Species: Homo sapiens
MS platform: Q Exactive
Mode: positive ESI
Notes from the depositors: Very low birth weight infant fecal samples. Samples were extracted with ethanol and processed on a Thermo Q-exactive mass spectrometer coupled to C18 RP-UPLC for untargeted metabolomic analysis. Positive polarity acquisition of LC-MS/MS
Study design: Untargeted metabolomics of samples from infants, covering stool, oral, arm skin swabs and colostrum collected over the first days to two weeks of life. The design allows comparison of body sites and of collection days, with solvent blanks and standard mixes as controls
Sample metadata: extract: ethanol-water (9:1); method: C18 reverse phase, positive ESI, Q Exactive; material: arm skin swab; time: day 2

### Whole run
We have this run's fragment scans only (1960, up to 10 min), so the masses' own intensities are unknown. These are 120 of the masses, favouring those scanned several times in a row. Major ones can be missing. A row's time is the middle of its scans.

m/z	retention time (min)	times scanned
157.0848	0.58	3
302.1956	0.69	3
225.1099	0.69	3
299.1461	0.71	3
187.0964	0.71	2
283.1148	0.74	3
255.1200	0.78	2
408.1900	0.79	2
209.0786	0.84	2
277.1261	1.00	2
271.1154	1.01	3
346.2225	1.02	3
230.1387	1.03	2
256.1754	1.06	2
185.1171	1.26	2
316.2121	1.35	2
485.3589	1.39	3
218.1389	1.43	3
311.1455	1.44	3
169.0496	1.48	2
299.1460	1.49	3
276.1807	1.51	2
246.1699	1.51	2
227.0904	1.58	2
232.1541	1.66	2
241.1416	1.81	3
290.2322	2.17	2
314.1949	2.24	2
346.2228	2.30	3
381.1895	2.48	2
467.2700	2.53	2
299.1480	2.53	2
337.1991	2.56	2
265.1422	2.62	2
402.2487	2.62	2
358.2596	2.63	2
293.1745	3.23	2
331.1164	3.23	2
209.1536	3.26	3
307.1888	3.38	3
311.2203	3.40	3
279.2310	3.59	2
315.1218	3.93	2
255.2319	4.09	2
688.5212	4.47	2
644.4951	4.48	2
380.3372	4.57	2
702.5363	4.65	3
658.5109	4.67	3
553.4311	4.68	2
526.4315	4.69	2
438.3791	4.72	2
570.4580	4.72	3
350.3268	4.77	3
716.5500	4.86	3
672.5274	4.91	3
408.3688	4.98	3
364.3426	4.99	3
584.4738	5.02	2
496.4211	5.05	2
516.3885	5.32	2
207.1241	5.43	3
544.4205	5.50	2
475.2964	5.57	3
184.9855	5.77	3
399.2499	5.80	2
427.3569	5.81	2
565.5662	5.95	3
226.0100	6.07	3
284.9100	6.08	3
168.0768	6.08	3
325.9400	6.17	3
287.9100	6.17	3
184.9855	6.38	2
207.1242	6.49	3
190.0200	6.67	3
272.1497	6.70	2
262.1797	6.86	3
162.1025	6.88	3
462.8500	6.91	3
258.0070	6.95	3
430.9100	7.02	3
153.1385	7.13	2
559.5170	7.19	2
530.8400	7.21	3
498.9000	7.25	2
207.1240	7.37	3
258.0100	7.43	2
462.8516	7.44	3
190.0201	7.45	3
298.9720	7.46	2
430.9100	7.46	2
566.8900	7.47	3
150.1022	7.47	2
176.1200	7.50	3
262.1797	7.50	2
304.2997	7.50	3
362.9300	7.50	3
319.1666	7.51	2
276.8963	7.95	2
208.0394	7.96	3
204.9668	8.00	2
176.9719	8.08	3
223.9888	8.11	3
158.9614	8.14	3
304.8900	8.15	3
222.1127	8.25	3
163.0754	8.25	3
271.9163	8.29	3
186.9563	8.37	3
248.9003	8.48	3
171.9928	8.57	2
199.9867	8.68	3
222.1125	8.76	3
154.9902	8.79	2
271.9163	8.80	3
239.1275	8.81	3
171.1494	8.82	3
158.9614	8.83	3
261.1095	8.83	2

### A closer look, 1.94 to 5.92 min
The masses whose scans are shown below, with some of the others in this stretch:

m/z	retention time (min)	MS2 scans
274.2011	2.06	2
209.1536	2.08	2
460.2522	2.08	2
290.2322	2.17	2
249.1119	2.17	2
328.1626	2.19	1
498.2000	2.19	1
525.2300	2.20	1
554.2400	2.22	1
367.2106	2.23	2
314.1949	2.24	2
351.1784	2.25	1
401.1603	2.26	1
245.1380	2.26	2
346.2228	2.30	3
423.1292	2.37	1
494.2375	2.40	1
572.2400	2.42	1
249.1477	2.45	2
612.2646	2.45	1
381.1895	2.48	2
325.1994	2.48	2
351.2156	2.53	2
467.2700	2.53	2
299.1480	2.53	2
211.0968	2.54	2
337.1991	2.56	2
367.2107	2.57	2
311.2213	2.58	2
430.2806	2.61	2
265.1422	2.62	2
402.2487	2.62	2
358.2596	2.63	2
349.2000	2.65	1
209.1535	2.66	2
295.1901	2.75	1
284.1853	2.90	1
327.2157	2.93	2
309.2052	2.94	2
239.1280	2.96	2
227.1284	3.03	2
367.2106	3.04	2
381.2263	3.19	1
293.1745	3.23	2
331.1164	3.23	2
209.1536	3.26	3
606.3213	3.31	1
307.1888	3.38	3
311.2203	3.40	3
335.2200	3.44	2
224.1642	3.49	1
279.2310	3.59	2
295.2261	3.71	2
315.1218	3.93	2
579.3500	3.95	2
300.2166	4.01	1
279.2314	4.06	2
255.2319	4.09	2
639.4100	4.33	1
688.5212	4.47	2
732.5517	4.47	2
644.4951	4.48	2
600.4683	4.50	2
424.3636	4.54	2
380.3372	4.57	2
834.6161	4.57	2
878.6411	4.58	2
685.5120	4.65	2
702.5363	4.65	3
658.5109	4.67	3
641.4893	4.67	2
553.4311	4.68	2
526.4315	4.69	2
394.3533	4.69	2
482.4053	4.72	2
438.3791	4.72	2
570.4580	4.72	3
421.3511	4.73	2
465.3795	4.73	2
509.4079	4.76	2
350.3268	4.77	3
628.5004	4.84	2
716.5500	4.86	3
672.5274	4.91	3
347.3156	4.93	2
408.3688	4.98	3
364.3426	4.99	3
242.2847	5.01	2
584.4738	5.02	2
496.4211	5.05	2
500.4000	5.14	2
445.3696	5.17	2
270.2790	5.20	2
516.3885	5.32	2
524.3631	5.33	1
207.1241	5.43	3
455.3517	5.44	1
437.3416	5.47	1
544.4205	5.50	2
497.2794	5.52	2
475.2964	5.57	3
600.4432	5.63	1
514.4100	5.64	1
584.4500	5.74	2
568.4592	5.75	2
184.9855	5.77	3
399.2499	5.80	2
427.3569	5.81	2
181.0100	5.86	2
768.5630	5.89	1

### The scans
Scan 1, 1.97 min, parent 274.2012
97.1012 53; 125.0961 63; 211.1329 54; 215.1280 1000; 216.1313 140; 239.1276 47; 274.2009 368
Ion C14H28NO4+, likely [M]+ of C14H28NO4; structure open.
Annotated peaks: 97.1012 = C7H13+ | 125.0961 = C8H13O+ | 211.1329 = C12H19O3+ | 215.1280 = C11H19O4+ | 274.2009 = C14H28NO4+ precursor
Ranked candidates for C14H28NO4 [M]+: 2-(8-carboxyoctanoyloxy)ethyl-trimethylazanium, C[N+](C)(C)CCOC(=O)CCCCCCCC(=O)O (in silico), p=0.11 | not listed, p=0.89

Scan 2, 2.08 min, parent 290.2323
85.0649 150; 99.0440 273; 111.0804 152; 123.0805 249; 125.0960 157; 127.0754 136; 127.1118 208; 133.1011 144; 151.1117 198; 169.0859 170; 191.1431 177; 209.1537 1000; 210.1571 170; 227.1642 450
Ion C15H32NO4+, likely [M+NH4]+ of C15H28O4; structure open.
Annotated peaks: 85.0649 = C5H9O+ | 99.0440 = C5H7O2+ | 111.0804 = C7H11O+ | 123.0805 = C8H11O+ | 125.0960 = C8H13O+ | 127.0754 = C7H11O2+ | 127.1118 = C8H15O+ | 133.1011 = C10H13+ | 151.1117 = C10H15O+ | 191.1431 = C13H19O+ | 209.1537 = C13H21O2+ | 227.1642 = C13H23O3+

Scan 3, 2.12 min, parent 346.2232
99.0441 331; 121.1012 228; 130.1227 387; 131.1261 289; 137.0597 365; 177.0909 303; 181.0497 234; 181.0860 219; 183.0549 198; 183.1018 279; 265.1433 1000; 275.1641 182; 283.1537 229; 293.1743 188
Best ion formula, uncertain: C17H32NO6+.
Annotated peaks: 99.0441 = C5H7O2+ | 121.1012 = C9H13+ | 137.0597 = C8H9O2+ | 177.0909 = C11H13O2+ | 181.0497 = C9H9O4+ | 181.0860 = C10H13O3+ | 183.1018 = C10H15O3+ | 265.1433 = C15H21O4+ | 275.1641 = C17H23O3+ | 283.1537 = C15H23O5+ | 293.1743 = C17H25O4+

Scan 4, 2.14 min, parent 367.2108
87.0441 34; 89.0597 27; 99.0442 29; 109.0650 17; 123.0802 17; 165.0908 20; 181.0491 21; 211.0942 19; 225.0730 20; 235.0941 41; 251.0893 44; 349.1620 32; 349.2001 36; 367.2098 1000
Ion C20H31O6+, likely [M+H]+ of C20H30O6; structure open. A better scan would help confirm this.
Annotated peaks: 87.0441 = C4H7O2+ | 89.0597 = C4H9O2+ | 99.0442 = C5H7O2+ | 109.0650 = C7H9O+ | 123.0802 = C8H11O+ | 165.0908 = C10H13O2+ | 181.0491 = C9H9O4+ | 349.2001 = C20H29O5+ | 367.2098 = C20H31O6+ precursor

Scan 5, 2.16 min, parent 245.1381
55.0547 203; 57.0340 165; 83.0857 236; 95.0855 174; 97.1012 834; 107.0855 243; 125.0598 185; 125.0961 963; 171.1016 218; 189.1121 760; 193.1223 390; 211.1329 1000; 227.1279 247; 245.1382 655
Ion formula C12H21O5+; adduct and structure open.
Annotated peaks: 55.0547 = C4H7+ | 57.0340 = C3H5O+ | 83.0857 = C6H11+ | 95.0855 = C7H11+ | 97.1012 = C7H13+ | 107.0855 = C8H11+ | 125.0598 = C7H9O2+ | 125.0961 = C8H13O+ | 171.1016 = C9H15O3+ | 189.1121 = C9H17O4+ | 227.1279 = C12H19O4+ | 245.1382 = C12H21O5+ precursor

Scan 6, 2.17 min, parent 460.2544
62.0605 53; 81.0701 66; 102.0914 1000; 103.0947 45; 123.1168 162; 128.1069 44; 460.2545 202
Best ion formula, uncertain: C22H38NO9+. A better scan would help confirm this.
Annotated peaks: 62.0605 = C2H8NO+ | 81.0701 = C6H9+ | 102.0914 = C5H12NO+ | 123.1168 = C9H15+ | 128.1069 = C7H14NO+ | 460.2545 = C22H38NO9+ precursor
Ranked candidates for C22H37NO9 [M+H]+: COC(=O)CCC(=O)OC1CC(C)(C)N(CCOC(=O)CCC(=O)OCCO)C(C)(C)C1 (in silico), p=0.11 | not listed, p=0.89

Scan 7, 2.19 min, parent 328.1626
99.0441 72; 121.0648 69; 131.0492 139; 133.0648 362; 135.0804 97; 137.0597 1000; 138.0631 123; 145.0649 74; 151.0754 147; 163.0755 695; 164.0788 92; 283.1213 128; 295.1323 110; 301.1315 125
Best ion formula, uncertain: C20H23O4+. The selected precursor is its M+1 isotope peak.

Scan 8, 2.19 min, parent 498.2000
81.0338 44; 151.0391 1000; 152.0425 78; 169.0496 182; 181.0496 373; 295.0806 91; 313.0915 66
Ion C23H32NO11+, likely [M+NH4]+ of C23H28O11; structure open. Class: Tannins.
Annotated peaks: 81.0338 = C5H5O+ | 151.0391 = C8H7O3+ | 169.0496 = C8H9O4+ | 181.0496 = C9H9O4+ | 295.0806 = C14H15O7+ | 313.0915 = C14H17O8+

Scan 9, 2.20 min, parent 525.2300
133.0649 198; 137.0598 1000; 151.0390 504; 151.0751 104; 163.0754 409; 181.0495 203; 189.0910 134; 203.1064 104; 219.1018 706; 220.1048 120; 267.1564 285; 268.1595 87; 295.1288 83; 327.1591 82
Ion C26H37O11+, likely [M+H]+ of C26H36O11; structure open. Class: Lignan glycosides.
Annotated peaks: 133.0649 = C9H9O+ | 137.0598 = C8H9O2+ | 151.0390 = C8H7O3+ | 151.0751 = C9H11O2+ | 163.0754 = C10H11O2+ | 181.0495 = C9H9O4+ | 189.0910 = C12H13O2+ | 203.1064 = C13H15O2+ | 219.1018 = C13H15O3+ | 327.1591 = C20H23O4+
Ranked candidates for C26H36O11 [M+H]+: Secoisolariciresinol monoglucoside, COc1cc(CC(CO)C(COC2OC(CO)C(O)C(O)C2O)Cc2ccc(O)c(OC)c2)ccc1O, p=0.27 | not listed, p=0.73

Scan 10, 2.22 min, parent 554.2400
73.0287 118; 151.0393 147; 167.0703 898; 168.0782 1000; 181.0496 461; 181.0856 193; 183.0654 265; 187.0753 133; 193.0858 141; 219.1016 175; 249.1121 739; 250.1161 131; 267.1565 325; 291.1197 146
Fragments with one fitting formula: 73.0287 C3H5O2+. No confident formula. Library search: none.

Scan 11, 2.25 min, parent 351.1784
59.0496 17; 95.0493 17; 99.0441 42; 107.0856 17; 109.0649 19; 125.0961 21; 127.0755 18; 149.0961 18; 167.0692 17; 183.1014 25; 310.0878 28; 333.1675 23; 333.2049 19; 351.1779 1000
Best ion formula, uncertain: C17H28NaO6+.
Annotated peaks: 59.0496 = C3H7O+ | 95.0493 = C6H7O+ | 99.0441 = C5H7O2+ | 107.0856 = C8H11+ | 109.0649 = C7H9O+ | 125.0961 = C8H13O+ | 127.0755 = C7H11O2+ | 149.0961 = C10H13O+ | 183.1014 = C10H15O3+ | 333.1675 = C17H26NaO5+ | 351.1779 = C17H28NaO6+ precursor

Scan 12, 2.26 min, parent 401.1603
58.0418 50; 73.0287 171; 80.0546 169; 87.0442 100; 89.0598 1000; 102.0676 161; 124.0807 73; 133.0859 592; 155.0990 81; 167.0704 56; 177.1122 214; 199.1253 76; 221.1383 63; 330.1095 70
Ion C22H25O7+, likely [M+H]+ of C22H24O7; structure open.
Annotated peaks: 73.0287 = C3H5O2+ | 87.0442 = C4H7O2+ | 89.0598 = C4H9O2+ | 133.0859 = C6H13O3+ | 167.0704 = C9H11O3+ | 177.1122 = C8H17O4+

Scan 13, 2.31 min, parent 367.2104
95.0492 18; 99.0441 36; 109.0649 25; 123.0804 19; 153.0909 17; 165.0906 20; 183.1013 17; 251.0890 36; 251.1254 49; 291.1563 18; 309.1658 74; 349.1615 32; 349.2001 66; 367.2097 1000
A weak lead: FA 18:2;O4, C18H32O6, [M+Na]+.
Annotated peaks: 95.0492 = C6H7O+ | 99.0441 = C5H7O2+ | 109.0649 = C7H9O+ | 123.0804 = C8H11O+ | 153.0909 = C9H13O2+ | 165.0906 = C10H13O2+ | 183.1013 = C10H15O3+ | 251.0890 = C11H16NaO5+ | 251.1254 = C12H20NaO4+ | 291.1563 = C15H24NaO4+ | 309.1658 = C15H26NaO5+ | 349.2001 = C18H30NaO5+ | 367.2097 = C18H32NaO6+ precursor

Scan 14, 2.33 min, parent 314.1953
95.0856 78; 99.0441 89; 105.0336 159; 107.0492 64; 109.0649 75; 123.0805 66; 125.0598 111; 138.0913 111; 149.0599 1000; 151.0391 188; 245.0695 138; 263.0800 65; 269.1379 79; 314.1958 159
Best ion formula, uncertain: C16H28NO5+.
Annotated peaks: 95.0856 = C7H11+ | 99.0441 = C5H7O2+ | 105.0336 = C7H5O+ | 107.0492 = C7H7O+ | 109.0649 = C7H9O+ | 123.0805 = C8H11O+ | 125.0598 = C7H9O2+ | 149.0599 = C9H9O2+ | 151.0391 = C8H7O3+ | 269.1379 = C14H21O5+ | 314.1958 = C16H28NO5+ precursor

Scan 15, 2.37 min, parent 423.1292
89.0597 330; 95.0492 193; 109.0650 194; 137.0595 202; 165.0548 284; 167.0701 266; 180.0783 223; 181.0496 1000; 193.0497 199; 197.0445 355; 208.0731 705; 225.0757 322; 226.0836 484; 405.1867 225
Ion C20H23O10+, likely [M+H]+ of C20H22O10; structure open.
Annotated peaks: 89.0597 = C4H9O2+ | 95.0492 = C6H7O+ | 109.0650 = C7H9O+ | 137.0595 = C8H9O2+ | 165.0548 = C9H9O3+ | 167.0701 = C9H11O3+ | 180.0783 = C10H12O3+• | 181.0496 = C9H9O4+ | 193.0497 = C10H9O4+ | 197.0445 = C9H9O5+ | 208.0731 = C11H12O4+• | 225.0757 = C11H13O5+ | 226.0836 = C11H14O5+•
Ranked candidates for C20H22O10 [M+H]+: COc1cc(C(=O)C(CO)Oc2c(OC)cc(C(=O)O)cc2OC)cc(OC)c1O, p=0.47 | not listed, p=0.53

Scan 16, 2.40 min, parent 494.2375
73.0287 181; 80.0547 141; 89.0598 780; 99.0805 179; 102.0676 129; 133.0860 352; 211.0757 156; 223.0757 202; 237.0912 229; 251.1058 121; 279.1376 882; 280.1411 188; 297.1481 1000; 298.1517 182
Ion C25H36NO9+, likely [M+NH4]+ of C25H32O9; structure open.
Annotated peaks: 73.0287 = C3H5O2+ | 89.0598 = C4H9O2+ | 99.0805 = C6H11O+ | 133.0860 = C6H13O3+ | 211.0757 = C14H11O2+ | 223.0757 = C15H11O2+ | 237.0912 = C16H13O2+ | 251.1058 = C17H15O2+ | 297.1481 = C19H21O3+

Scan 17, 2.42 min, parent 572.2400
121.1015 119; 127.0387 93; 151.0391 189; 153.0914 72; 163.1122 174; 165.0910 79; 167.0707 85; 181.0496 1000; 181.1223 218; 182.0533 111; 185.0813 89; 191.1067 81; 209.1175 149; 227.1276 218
Fragments with one fitting formula: 163.1122 C11H15O+, 121.1015 C9H13+. No confident formula. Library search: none.

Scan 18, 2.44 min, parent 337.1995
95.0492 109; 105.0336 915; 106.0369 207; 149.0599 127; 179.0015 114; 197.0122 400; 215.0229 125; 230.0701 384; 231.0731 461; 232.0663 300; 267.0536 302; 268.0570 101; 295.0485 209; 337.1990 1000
Best ion formula, uncertain: C19H29O5+. A better scan would help confirm this. Much of the strong signal is not assigned to this ion.

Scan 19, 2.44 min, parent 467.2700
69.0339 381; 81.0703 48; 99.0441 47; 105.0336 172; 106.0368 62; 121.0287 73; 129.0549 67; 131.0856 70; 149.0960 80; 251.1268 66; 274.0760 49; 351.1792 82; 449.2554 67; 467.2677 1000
Fragments with one fitting formula: 131.0856 C10H11+, 129.0549 C6H9O3+, 81.0703 C6H9+, 69.0339 C4H5O+. Ranked ion formulas (unconfirmed): C19H39N4O9+, score 0.14. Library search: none.

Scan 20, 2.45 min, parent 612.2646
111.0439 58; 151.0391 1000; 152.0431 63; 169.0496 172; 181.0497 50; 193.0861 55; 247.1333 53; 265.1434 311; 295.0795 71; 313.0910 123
Ion C29H42NO13+, likely [M+NH4]+ of C29H38O13; structure open.
Annotated peaks: 111.0439 = C6H7O2+ | 151.0391 = C8H7O3+ | 169.0496 = C8H9O4+ | 181.0497 = C9H9O4+ | 193.0861 = C11H13O3+ | 247.1333 = C15H19O3+ | 265.1434 = C15H21O4+ | 313.0910 = C14H17O8+
Ranked candidates for C29H38O13 [M+NH4]+: COc1cc(C(=O)OCC2OC(OC3CC4(C)COC(C)(C3)C4(O)C=CC(C)=CC(=O)O)C(O)C(O)C2O)ccc1O, p=0.44 | not listed, p=0.56

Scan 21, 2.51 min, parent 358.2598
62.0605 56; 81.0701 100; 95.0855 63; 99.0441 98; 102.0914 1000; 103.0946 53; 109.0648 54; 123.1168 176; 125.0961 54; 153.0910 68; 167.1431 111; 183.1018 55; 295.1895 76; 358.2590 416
Ranked ion formulas (unconfirmed): C19H36NO5+, score 0.64. If C19H36NO5+: assigned product ions: 295.1895 C17H27O4+, 183.1018 C10H15O3+, 167.1431 C11H19O+, 153.0910 C9H13O2+, 125.0961 C8H13O+, 123.1168 C9H15+, 109.0648 C7H9O+, 102.0914 C5H12NO+, 99.0441 C5H7O2+, 95.0855 C7H11+, 81.0701 C6H9+, 62.0605 C2H8NO+. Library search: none.

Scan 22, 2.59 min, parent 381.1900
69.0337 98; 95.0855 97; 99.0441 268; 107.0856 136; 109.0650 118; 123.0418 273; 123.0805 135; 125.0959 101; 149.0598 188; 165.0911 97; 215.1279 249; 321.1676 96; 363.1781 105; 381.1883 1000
Precursor loses C2H4O2 to 321.1676. Fragments with one fitting formula: 109.0650 C7H9O+, 107.0856 C8H11+, 95.0855 C7H11+, 69.0337 C4H5O+. Ranked ion formulas (unconfirmed): C18H30NaO7+, score 0.13. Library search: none.

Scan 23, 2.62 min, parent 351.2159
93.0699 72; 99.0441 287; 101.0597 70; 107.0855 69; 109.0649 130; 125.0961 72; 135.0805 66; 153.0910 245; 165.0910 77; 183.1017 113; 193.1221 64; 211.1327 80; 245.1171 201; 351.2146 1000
Ion formula C20H31O5+; adduct and structure open. A better scan would help confirm this.
Annotated peaks: 93.0699 = C7H9+ | 99.0441 = C5H7O2+ | 101.0597 = C5H9O2+ | 107.0855 = C8H11+ | 109.0649 = C7H9O+ | 125.0961 = C8H13O+ | 135.0805 = C9H11O+ | 153.0910 = C9H13O2+ | 165.0910 = C10H13O2+ | 183.1017 = C10H15O3+ | 193.1221 = C12H17O2+ | 211.1327 = C12H19O3+ | 351.2146 = C20H31O5+ precursor

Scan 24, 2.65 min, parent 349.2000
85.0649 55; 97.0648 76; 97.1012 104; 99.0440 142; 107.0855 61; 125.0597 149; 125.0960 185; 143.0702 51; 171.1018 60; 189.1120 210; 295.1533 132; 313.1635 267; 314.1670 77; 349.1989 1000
Best ion formula, uncertain: C20H29O5+. A better scan would help confirm this.
Annotated peaks: 85.0649 = C5H9O+ | 97.0648 = C6H9O+ | 97.1012 = C7H13+ | 99.0440 = C5H7O2+ | 107.0855 = C8H11+ | 125.0597 = C7H9O2+ | 125.0960 = C8H13O+ | 143.0702 = C7H11O3+ | 171.1018 = C9H15O3+ | 189.1120 = C9H17O4+ | 295.1533 = C16H23O5+ | 349.1989 = C20H29O5+ precursor

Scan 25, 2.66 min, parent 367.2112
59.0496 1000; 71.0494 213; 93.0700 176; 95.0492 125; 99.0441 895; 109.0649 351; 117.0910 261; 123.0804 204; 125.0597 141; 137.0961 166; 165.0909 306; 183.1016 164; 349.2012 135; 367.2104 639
Ion formula C20H31O6+; adduct and structure open. A better scan would help confirm this.
Annotated peaks: 59.0496 = C3H7O+ | 71.0494 = C4H7O+ | 93.0700 = C7H9+ | 95.0492 = C6H7O+ | 99.0441 = C5H7O2+ | 109.0649 = C7H9O+ | 117.0910 = C6H13O2+ | 123.0804 = C8H11O+ | 125.0597 = C7H9O2+ | 137.0961 = C9H13O+ | 165.0909 = C10H13O2+ | 183.1016 = C10H15O3+ | 349.2012 = C20H29O5+ | 367.2104 = C20H31O6+ precursor

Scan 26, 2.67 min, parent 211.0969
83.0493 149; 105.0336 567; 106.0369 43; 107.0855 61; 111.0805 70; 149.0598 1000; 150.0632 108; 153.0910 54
[M+H]+ of C11H14O4; a weak lead is 2-(2-Hydroxyethoxy)ethyl benzoate, O=C(OCCOCCO)c1ccccc1 or something close to it.
Annotated peaks: 83.0493 = C5H7O+ | 105.0336 = C7H5O+ | 107.0855 = C8H11+ | 111.0805 = C7H11O+ | 149.0598 = C9H9O2+ | 153.0910 = C9H13O2+
Ranked candidates for C11H14O4 [M+H]+: 2-(2-Hydroxyethoxy)ethyl benzoate, O=C(OCCOCCO)c1ccccc1, p=0.42 | not listed, p=0.58

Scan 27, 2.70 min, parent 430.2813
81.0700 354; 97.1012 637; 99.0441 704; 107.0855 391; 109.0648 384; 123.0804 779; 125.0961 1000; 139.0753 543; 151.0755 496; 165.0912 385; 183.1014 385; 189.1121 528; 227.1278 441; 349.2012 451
Ion C22H40NO7+, likely [M+NH4]+ of C22H36O7; structure open.
Annotated peaks: 81.0700 = C6H9+ | 97.1012 = C7H13+ | 99.0441 = C5H7O2+ | 107.0855 = C8H11+ | 109.0648 = C7H9O+ | 123.0804 = C8H11O+ | 125.0961 = C8H13O+ | 139.0753 = C8H11O2+ | 151.0755 = C9H11O2+ | 165.0912 = C10H13O2+ | 183.1014 = C10H15O3+ | 189.1121 = C9H17O4+ | 227.1278 = C12H19O4+ | 349.2012 = C20H29O5+

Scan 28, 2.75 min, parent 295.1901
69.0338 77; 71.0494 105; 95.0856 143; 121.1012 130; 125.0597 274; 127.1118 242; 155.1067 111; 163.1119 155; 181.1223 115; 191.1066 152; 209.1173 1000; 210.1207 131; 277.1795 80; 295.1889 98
Ion C17H27O4+, likely [M+H]+ of C17H26O4; structure open.
Annotated peaks: 69.0338 = C4H5O+ | 71.0494 = C4H7O+ | 95.0856 = C7H11+ | 121.1012 = C9H13+ | 125.0597 = C7H9O2+ | 127.1118 = C8H15O+ | 155.1067 = C9H15O2+ | 163.1119 = C11H15O+ | 181.1223 = C11H17O2+ | 191.1066 = C12H15O2+ | 209.1173 = C12H17O3+ | 277.1795 = C17H25O3+ | 295.1889 = C17H27O4+ precursor

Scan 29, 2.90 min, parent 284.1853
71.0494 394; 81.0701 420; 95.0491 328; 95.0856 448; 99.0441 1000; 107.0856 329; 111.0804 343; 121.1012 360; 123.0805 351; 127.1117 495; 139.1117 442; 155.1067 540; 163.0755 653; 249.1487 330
Ion formula C15H26NO4+; adduct and structure open. Class: Benzene and substituted derivatives.
Annotated peaks: 71.0494 = C4H7O+ | 81.0701 = C6H9+ | 95.0491 = C6H7O+ | 95.0856 = C7H11+ | 99.0441 = C5H7O2+ | 107.0856 = C8H11+ | 111.0804 = C7H11O+ | 121.1012 = C9H13+ | 123.0805 = C8H11O+ | 127.1117 = C8H15O+ | 139.1117 = C9H15O+ | 155.1067 = C9H15O2+ | 249.1487 = C15H21O3+

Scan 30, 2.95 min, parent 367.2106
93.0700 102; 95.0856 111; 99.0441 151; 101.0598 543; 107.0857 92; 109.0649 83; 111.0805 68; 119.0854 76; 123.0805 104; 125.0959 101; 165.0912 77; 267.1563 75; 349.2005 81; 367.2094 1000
Ion C20H31O6+, likely [M+H]+ of C20H30O6; structure open. A better scan would help confirm this.
Annotated peaks: 93.0700 = C7H9+ | 95.0856 = C7H11+ | 99.0441 = C5H7O2+ | 101.0598 = C5H9O2+ | 107.0857 = C8H11+ | 109.0649 = C7H9O+ | 111.0805 = C7H11O+ | 119.0854 = C9H11+ | 123.0805 = C8H11O+ | 125.0959 = C8H13O+ | 165.0912 = C10H13O2+ | 349.2005 = C20H29O5+ | 367.2094 = C20H31O6+ precursor

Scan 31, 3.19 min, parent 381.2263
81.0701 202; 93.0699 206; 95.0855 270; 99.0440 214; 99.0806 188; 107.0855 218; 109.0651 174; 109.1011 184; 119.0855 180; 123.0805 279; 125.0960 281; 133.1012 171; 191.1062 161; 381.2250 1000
Best ion formula, uncertain: C21H33O6+.
Annotated peaks: 81.0701 = C6H9+ | 93.0699 = C7H9+ | 95.0855 = C7H11+ | 99.0440 = C5H7O2+ | 99.0806 = C6H11O+ | 107.0855 = C8H11+ | 109.0651 = C7H9O+ | 109.1011 = C8H13+ | 119.0855 = C9H11+ | 123.0805 = C8H11O+ | 125.0960 = C8H13O+ | 133.1012 = C10H13+ | 191.1062 = C12H15O2+ | 381.2250 = C21H33O6+ precursor

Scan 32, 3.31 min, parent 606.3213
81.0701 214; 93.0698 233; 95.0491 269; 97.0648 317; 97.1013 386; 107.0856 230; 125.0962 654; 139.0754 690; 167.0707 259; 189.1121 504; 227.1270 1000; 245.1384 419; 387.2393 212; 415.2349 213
Fragments with one fitting formula: 125.0962 C8H13O+, 107.0856 C8H11+, 97.1013 C7H13+, 93.0698 C7H9+, 81.0701 C6H9+. Ranked ion formulas (unconfirmed): C39H44NO5+, score 0.33. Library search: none.

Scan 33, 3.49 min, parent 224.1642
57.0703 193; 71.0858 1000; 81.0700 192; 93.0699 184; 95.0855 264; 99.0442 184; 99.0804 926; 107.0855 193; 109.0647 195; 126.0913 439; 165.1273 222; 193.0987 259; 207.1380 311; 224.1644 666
Ion formula C13H22NO2+; adduct and structure open.
Annotated peaks: 57.0703 = C4H9+ | 71.0858 = C5H11+ | 81.0700 = C6H9+ | 93.0699 = C7H9+ | 95.0855 = C7H11+ | 99.0442 = C5H7O2+ | 99.0804 = C6H11O+ | 107.0855 = C8H11+ | 109.0647 = C7H9O+ | 126.0913 = C7H12NO+ | 165.1273 = C11H17O+ | 207.1380 = C13H19O2+ | 224.1644 = C13H22NO2+ precursor

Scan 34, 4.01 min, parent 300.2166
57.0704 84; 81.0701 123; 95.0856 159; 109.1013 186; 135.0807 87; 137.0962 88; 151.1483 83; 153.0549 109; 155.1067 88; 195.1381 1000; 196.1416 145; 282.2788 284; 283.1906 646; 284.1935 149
Ion C16H30NO4+, likely [M+NH4]+ of C16H26O4; structure open.
Annotated peaks: 57.0704 = C4H9+ | 81.0701 = C6H9+ | 95.0856 = C7H11+ | 109.1013 = C8H13+ | 135.0807 = C9H11O+ | 137.0962 = C9H13O+ | 151.1483 = C11H19+ | 153.0549 = C8H9O3+ | 155.1067 = C9H15O2+ | 195.1381 = C12H19O2+ | 283.1906 = C16H27O4+

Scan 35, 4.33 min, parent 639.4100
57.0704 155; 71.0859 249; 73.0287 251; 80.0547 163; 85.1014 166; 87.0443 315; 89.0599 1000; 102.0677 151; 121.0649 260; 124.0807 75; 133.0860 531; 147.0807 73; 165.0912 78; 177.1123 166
Best ion formula, uncertain: C35H59O10+.
Annotated peaks: 57.0704 = C4H9+ | 71.0859 = C5H11+ | 73.0287 = C3H5O2+ | 85.1014 = C6H13+ | 87.0443 = C4H7O2+ | 121.0649 = C8H9O+ | 147.0807 = C10H11O+ | 165.0912 = C10H13O2+

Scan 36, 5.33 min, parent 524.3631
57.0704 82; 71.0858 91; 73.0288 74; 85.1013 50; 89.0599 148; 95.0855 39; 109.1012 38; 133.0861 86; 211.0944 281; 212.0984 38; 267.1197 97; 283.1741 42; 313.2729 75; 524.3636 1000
Best ion formula, uncertain: C28H52NaO7+.

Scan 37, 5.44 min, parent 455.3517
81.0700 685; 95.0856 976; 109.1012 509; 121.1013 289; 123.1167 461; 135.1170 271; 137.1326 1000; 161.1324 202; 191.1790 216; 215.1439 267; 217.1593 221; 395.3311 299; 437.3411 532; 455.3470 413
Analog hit: Platanic acid | CC(=O)C1CCC2(C(=O)O)CCC3(C)C(CCC4C5(C)CCC(O)C(C)(C)C5CCC43C)C12 | [M+H-H2O]+ | delta +14.0157 | +CH2. Ion formula C30H47O3+. Most simply one more CH2 (methylated form or homolog), position undetermined. The link is tentative.
Annotated peaks: 81.0700 = C6H9+ | 95.0856 = C7H11+ | 109.1012 = C8H13+ | 121.1013 = C9H13+ | 123.1167 = C9H15+ | 135.1170 = C10H15+ | 137.1326 = C10H17+ | 161.1324 = C12H17+ | 191.1790 = C14H23+ | 215.1439 = C15H19O+ | 217.1593 = C15H21O+ | 395.3311 = C28H43O+ | 437.3411 = C30H45O2+ | 455.3470 = C30H47O3+ precursor

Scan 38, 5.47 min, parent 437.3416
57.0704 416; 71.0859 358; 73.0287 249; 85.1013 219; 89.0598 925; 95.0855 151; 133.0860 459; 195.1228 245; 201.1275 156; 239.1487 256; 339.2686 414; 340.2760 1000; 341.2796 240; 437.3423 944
Ion formula C30H45O2+; adduct and structure open. Another ion of the same compound would help confirm this.
Annotated peaks: 57.0704 = C4H9+ | 71.0859 = C5H11+ | 73.0287 = C3H5O2+ | 85.1013 = C6H13+ | 95.0855 = C7H11+ | 201.1275 = C14H17O+ | 339.2686 = C24H35O+ | 340.2760 = C24H36O+• | 437.3423 = C30H45O2+ precursor

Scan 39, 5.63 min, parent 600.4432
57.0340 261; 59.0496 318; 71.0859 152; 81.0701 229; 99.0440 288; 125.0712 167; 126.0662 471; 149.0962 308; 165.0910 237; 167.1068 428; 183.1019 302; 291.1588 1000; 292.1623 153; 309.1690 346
Ion C33H62NO8+, likely [M+NH4]+ of C33H58O8; structure open.
Annotated peaks: 57.0340 = C3H5O+ | 59.0496 = C3H7O+ | 71.0859 = C5H11+ | 81.0701 = C6H9+ | 99.0440 = C5H7O2+ | 149.0962 = C10H13O+ | 165.0910 = C10H13O2+ | 167.1068 = C10H15O2+ | 183.1019 = C10H15O3+ | 291.1588 = C17H23O4+ | 309.1690 = C17H25O5+

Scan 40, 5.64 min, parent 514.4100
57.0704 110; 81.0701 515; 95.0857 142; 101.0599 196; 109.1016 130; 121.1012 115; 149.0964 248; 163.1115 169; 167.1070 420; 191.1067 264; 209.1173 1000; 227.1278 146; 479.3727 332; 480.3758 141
Ion C29H56NO6+, likely [M+NH4]+ of C29H52O6; structure open.
Annotated peaks: 57.0704 = C4H9+ | 81.0701 = C6H9+ | 95.0857 = C7H11+ | 101.0599 = C5H9O2+ | 109.1016 = C8H13+ | 121.1012 = C9H13+ | 149.0964 = C10H13O+ | 163.1115 = C11H15O+ | 167.1070 = C10H15O2+ | 191.1067 = C12H15O2+ | 209.1173 = C12H17O3+ | 227.1278 = C12H19O4+ | 479.3727 = C29H51O5+

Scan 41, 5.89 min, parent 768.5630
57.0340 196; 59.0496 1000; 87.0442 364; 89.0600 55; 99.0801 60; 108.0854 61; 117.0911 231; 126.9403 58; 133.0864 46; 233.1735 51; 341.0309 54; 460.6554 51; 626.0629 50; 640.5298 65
Fragments with one fitting formula: 117.0911 C6H13O2+, 89.0600 C4H9O2+, 87.0442 C4H7O2+, 59.0496 C3H7O+, 57.0340 C3H5O+. No confident formula. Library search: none.

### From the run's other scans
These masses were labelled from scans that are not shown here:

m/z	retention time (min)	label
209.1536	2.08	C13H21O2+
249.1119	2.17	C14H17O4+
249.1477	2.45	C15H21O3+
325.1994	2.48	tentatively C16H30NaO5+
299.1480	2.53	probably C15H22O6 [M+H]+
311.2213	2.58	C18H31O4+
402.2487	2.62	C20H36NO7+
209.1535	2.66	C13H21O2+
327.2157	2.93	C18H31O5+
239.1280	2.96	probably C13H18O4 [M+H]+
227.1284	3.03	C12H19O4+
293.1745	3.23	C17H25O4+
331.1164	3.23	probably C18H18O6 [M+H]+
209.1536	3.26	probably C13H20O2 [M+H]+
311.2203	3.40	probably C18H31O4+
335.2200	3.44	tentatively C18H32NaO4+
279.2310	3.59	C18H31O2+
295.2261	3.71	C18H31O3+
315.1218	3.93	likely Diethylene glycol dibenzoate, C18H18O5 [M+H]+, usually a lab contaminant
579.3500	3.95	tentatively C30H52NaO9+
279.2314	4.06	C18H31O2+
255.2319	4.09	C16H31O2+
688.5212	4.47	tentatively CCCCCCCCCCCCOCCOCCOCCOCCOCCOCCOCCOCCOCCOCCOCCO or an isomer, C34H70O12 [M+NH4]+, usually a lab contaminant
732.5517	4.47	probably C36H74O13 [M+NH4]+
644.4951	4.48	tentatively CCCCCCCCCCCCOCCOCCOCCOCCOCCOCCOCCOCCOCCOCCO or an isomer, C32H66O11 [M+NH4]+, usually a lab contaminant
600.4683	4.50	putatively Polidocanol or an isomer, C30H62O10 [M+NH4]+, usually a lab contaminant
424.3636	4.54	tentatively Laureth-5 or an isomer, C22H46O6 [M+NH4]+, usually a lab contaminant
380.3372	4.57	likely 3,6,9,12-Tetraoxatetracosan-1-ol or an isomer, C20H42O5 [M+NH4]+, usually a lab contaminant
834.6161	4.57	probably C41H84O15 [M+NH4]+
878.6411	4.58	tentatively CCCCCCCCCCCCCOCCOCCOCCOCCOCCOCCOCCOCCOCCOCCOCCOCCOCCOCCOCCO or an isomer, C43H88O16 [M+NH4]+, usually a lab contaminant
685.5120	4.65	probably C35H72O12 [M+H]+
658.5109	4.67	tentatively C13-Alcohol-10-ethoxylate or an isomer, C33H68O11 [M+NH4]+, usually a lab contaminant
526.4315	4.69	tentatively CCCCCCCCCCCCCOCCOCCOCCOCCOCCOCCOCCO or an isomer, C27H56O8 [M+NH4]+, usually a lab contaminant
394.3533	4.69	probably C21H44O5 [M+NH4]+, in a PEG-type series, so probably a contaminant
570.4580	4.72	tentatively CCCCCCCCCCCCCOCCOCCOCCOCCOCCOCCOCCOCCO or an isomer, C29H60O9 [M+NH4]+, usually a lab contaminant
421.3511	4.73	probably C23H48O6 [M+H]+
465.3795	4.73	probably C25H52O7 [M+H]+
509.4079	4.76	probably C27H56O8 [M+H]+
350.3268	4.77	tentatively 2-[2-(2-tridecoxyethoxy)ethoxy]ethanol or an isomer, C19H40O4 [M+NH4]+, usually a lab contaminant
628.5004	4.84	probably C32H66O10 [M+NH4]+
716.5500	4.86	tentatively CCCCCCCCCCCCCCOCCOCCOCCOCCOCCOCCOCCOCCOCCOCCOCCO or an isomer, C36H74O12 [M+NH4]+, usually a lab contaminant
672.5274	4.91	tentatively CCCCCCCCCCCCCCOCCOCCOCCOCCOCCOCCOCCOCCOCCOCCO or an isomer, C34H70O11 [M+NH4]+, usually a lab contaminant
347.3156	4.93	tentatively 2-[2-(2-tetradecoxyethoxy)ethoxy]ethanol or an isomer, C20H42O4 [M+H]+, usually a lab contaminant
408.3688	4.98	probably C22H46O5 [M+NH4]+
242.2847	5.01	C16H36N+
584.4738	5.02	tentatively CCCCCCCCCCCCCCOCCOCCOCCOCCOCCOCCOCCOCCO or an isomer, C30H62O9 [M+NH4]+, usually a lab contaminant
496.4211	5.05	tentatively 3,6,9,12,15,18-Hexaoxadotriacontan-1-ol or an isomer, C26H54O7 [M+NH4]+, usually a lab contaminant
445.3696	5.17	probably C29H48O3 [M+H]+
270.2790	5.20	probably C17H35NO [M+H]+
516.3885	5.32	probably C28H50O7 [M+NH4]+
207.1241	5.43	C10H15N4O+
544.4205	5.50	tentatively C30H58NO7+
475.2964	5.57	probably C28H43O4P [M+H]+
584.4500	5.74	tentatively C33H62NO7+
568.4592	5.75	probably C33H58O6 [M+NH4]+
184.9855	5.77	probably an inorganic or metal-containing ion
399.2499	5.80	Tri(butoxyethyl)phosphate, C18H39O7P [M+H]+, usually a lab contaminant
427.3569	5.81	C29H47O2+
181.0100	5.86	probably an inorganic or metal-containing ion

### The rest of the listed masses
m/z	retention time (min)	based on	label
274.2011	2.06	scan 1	probably C14H28NO4 [M]+
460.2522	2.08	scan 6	tentatively C22H38NO9+
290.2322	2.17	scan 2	probably C15H28O4 [M+NH4]+
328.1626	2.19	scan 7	perhaps an isotope peak of C20H23O4+
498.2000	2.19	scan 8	probably C23H28O11 [M+NH4]+
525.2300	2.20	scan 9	probably C26H36O11 [M+H]+
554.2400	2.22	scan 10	unassigned
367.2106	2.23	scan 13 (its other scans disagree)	tentatively FA 18:2;O4, C18H32O6 [M+Na]+
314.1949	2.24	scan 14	tentatively C16H28NO5+
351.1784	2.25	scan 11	tentatively C17H28NaO6+
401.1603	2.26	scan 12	probably C22H24O7 [M+H]+
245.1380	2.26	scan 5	C12H21O5+
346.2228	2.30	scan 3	tentatively C17H32NO6+
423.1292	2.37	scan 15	probably C20H22O10 [M+H]+
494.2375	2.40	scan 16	probably C25H32O9 [M+NH4]+
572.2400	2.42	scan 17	unassigned
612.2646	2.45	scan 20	probably C29H38O13 [M+NH4]+
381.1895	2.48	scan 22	unassigned
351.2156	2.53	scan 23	probably C20H31O5+
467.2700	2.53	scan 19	unassigned
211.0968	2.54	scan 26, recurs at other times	tentatively 2-(2-Hydroxyethoxy)ethyl benzoate or an isomer, C11H14O4 [M+H]+, usually a lab contaminant (perhaps background, or a peak's tail)
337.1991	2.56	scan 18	tentatively C19H29O5+ (the spectrum may be mixed)
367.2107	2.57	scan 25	probably C20H31O6+
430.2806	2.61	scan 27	probably C22H36O7 [M+NH4]+
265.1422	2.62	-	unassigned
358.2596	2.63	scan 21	unassigned
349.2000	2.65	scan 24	tentatively C20H29O5+
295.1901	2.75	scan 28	probably C17H26O4 [M+H]+
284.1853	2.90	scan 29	C15H26NO4+
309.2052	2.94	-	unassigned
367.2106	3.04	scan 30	probably C20H30O6 [M+H]+
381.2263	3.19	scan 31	tentatively C21H33O6+
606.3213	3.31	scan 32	unassigned
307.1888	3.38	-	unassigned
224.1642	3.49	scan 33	C13H22NO2+
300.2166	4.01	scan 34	probably C16H26O4 [M+NH4]+
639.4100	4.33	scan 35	tentatively C35H59O10+
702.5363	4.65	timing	probably [M+NH4]+ of the molecule that gives 685.5120 (C35H72O12)
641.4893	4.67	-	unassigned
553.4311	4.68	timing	probably [M+H]+ of the molecule that gives 570.4580 (tentatively CCCCCCCCCCCCCOCCOCCOCCOCCOCCOCCOCCOCCO or an isomer), usually a lab contaminant
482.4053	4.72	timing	probably [M+NH4]+ of the molecule that gives 465.3795 (C25H52O7)
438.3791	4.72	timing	probably [M+NH4]+ of the molecule that gives 421.3511 (C23H48O6)
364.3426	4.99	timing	probably [M+NH4]+ of the molecule that gives 347.3156 (tentatively 2-[2-(2-tetradecoxyethoxy)ethoxy]ethanol or an isomer), usually a lab contaminant
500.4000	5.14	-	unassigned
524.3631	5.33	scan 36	perhaps an isotope peak of C28H52NaO7+
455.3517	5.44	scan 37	C30H47O3+
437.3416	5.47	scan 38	probably C30H45O2+
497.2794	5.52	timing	probably [M+Na]+ of the molecule that gives 475.2964 (C28H43O4P)
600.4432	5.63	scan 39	probably C33H58O8 [M+NH4]+
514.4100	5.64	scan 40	probably C29H52O6 [M+NH4]+
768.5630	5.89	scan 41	unassigned

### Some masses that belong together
- At 4.65 min, 2 masses probably come from one molecule, C35H72O12: 685.5120 [M+H]+ and 702.5363 [M+NH4]+.
- At 4.72 min, 2 masses probably come from one molecule, tentatively CCCCCCCCCCCCCOCCOCCOCCOCCOCCOCCOCCOCCO or an isomer (C29H60O9), usually a lab contaminant: 570.4580 [M+NH4]+ and 553.4311 [M+H]+.
- At 4.73 min, 2 masses probably come from one molecule, C23H48O6: 421.3511 [M+H]+ and 438.3791 [M+NH4]+.
- At 4.73 min, 2 masses probably come from one molecule, C25H52O7: 465.3795 [M+H]+ and 482.4053 [M+NH4]+.
- At 4.93 min, 2 masses probably come from one molecule, tentatively 2-[2-(2-tetradecoxyethoxy)ethoxy]ethanol or an isomer (C20H42O4), usually a lab contaminant: 347.3156 [M+H]+ and 364.3426 [M+NH4]+.
- At 5.57 min, 2 masses probably come from one molecule, C28H43O4P: 475.2964 [M+H]+ and 497.2794 [M+Na]+.